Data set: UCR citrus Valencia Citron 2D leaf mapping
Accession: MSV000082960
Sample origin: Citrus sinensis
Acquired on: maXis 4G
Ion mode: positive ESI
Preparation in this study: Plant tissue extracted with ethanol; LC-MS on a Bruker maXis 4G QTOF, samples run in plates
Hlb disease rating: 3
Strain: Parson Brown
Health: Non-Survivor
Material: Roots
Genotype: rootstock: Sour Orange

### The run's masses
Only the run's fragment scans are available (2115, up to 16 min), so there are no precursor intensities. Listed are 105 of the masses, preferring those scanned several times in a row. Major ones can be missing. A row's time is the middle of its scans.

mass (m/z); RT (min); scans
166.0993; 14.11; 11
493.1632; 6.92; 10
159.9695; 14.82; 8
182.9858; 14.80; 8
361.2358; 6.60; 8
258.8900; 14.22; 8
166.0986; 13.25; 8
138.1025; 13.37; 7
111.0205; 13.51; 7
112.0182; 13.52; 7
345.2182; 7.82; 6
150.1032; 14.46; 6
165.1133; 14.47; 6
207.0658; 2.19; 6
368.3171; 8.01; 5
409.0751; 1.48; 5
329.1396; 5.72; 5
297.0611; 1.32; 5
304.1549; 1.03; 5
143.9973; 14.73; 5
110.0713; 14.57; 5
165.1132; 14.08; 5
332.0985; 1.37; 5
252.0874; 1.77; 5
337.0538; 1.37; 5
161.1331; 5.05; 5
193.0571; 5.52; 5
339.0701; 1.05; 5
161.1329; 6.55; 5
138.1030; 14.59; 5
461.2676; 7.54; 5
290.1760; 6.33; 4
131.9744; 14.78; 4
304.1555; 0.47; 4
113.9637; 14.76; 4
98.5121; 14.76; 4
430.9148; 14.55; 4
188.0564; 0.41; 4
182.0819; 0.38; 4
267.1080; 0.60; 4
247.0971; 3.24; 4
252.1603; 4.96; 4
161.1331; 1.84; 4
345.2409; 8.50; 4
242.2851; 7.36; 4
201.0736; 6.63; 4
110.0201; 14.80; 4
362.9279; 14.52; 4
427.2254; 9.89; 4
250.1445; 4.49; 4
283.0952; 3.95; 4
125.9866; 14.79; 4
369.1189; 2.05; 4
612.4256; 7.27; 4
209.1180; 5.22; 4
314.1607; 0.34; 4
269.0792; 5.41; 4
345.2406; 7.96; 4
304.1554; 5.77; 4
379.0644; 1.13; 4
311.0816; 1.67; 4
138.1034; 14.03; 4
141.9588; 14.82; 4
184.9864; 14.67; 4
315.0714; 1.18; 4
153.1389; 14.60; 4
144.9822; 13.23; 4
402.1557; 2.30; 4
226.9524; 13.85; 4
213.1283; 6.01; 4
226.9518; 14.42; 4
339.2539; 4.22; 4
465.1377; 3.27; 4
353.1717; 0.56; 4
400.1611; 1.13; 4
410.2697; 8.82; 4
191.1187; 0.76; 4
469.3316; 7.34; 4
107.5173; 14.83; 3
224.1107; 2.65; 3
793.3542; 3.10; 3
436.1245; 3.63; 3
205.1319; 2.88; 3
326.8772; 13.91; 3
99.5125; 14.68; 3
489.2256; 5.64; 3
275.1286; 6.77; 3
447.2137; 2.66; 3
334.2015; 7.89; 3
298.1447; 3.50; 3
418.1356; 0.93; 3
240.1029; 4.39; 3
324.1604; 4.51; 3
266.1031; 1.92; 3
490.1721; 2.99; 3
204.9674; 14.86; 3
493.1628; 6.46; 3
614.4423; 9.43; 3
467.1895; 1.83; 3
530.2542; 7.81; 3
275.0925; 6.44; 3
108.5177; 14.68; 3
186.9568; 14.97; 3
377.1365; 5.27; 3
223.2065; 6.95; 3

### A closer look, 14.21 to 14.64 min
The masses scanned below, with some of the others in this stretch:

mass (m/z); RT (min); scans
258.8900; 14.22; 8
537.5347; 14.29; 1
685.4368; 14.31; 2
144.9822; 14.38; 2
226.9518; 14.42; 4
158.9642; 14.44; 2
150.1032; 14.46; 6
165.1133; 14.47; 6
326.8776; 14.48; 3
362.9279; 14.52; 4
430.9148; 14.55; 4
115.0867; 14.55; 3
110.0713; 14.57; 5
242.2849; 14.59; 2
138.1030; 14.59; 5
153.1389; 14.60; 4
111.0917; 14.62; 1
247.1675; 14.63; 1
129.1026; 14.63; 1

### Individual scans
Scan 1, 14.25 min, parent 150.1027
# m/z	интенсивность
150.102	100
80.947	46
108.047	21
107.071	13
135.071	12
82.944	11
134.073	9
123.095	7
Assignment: Best ion formula, uncertain: C8H12N3+. A better scan would help confirm this.

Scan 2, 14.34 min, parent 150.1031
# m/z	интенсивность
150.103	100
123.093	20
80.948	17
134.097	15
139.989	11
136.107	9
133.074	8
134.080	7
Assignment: Best ion formula, uncertain: C8H12N3+. A better scan would help confirm this.

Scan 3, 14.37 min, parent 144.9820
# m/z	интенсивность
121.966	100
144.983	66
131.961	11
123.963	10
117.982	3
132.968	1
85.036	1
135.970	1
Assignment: Likely inorganic or metal-containing ion. (p = 0.80)

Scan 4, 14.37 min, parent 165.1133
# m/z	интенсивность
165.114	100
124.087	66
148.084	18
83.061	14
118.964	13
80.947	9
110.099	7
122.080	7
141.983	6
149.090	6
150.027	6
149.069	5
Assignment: Composition C8H13N4+; not identified further. A better scan would help confirm this. (p = 0.92).
Peak assignments:
83.061 = C4H7N2+ (C4H6N2 lost)
124.087 = C6H10N3+ (C2H3N lost)
165.114 = C8H13N4+ (precursor)

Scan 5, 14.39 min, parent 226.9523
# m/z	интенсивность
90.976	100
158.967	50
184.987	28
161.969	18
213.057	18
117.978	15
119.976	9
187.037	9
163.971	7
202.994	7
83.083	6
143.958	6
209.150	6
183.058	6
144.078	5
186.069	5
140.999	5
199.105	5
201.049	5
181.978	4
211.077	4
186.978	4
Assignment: Likely salt cluster ion. (p = 0.80)

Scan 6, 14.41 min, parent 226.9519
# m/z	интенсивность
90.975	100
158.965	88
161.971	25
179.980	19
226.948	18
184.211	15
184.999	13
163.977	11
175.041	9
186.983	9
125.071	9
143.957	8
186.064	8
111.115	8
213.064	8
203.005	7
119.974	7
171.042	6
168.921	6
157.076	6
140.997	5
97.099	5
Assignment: Likely salt cluster ion. (p = 0.80)

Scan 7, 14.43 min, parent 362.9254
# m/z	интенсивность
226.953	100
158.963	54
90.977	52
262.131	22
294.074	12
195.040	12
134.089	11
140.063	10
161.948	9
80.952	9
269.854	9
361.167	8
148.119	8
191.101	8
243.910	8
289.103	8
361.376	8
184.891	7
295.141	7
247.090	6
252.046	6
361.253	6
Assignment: Likely salt cluster ion. (p = 0.80)

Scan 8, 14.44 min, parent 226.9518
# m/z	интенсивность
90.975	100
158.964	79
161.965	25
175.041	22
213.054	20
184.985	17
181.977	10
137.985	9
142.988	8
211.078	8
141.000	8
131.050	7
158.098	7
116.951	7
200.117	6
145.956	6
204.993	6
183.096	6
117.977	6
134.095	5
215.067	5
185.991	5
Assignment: Likely salt cluster ion. (p = 0.80)

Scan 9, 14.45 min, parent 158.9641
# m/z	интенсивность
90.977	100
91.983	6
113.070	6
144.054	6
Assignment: Likely salt cluster ion. A better scan would help confirm this. (p = 0.95)

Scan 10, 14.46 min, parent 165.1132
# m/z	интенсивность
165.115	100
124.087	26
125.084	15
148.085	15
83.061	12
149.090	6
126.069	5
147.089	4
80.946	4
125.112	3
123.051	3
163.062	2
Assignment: Composition C8H13N4+; not identified further. A better scan would help confirm this.

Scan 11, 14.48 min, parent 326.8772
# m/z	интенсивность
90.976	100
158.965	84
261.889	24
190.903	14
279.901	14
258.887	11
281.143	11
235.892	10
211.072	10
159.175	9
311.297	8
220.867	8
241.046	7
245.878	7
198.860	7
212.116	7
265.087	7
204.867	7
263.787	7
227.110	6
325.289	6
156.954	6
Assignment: Likely inorganic or metal-containing ion. A better scan would help confirm this. (p = 0.78)

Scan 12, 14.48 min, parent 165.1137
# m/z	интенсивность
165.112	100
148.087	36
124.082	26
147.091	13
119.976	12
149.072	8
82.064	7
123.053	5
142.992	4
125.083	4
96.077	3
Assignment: Composition C8H13N4+; not identified further. A better scan would help confirm this.

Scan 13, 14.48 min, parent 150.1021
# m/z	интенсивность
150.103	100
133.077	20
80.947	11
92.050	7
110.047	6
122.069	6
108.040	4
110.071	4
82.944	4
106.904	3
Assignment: Likely formula C8H11N3 ([M+H]+, ion C8H12N3+).

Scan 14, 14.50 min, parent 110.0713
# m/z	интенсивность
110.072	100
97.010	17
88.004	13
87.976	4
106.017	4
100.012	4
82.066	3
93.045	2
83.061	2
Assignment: Likely formula C5H7N3 ([M+H]+, ion C5H8N3+).

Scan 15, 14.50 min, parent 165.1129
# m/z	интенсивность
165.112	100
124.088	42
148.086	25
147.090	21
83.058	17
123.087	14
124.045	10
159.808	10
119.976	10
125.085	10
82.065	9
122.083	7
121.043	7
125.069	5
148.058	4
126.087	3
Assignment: Composition C8H13N4+; not identified further. A better scan would help confirm this.

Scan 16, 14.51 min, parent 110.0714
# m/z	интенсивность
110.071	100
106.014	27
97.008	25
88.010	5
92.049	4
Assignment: Likely formula C5H7N3 ([M+H]+, ion C5H8N3+).

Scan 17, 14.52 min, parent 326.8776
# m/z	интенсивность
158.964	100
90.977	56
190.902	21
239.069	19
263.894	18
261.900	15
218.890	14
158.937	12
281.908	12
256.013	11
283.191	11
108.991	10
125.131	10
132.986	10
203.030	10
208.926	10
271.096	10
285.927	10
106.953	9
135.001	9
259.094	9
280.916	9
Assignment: Likely inorganic or metal-containing ion. A better scan would help confirm this. (p = 0.78)

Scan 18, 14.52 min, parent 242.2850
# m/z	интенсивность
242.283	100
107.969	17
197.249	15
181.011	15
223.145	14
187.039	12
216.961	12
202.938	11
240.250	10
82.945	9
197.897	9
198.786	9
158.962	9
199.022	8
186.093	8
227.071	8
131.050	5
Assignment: Best ion formula, uncertain: C16H36N+. A better scan would help confirm this.

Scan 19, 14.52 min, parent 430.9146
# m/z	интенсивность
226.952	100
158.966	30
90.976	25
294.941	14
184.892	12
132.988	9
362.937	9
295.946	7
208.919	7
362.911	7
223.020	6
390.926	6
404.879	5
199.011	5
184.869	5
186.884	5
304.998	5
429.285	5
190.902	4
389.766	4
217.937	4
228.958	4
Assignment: Likely salt cluster ion. A better scan would help confirm this. (p = 0.76)

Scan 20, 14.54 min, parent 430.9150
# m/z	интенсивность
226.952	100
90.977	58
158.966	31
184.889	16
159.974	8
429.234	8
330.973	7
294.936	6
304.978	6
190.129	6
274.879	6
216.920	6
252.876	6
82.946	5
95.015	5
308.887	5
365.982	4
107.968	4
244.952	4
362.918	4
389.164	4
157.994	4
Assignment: Likely salt cluster ion. (p = 0.80)

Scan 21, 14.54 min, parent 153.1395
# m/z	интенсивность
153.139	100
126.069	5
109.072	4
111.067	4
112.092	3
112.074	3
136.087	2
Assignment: Best ion formula, uncertain: C9H17N2+. A better scan would help confirm this.

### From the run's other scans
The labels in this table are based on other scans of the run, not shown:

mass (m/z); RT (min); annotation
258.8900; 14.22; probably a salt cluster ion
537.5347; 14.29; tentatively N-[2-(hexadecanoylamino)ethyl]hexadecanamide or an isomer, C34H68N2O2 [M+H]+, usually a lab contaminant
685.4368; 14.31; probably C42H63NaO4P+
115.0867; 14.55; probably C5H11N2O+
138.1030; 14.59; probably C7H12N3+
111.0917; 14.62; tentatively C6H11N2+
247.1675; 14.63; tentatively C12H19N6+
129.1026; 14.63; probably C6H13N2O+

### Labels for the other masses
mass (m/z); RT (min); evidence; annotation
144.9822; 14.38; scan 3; probably an inorganic or metal-containing ion
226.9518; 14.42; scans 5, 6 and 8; probably a salt cluster ion
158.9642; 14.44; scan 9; probably a salt cluster ion
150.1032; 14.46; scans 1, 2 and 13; probably C8H11N3 [M+H]+
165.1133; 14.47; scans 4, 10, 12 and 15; probably C8H13N4+
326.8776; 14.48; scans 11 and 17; probably an inorganic or metal-containing ion
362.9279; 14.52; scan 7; probably a salt cluster ion
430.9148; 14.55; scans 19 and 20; probably a salt cluster ion
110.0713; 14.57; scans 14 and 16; probably C5H7N3 [M+H]+
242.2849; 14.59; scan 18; tentatively C16H36N+
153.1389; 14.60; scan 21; tentatively C9H17N2+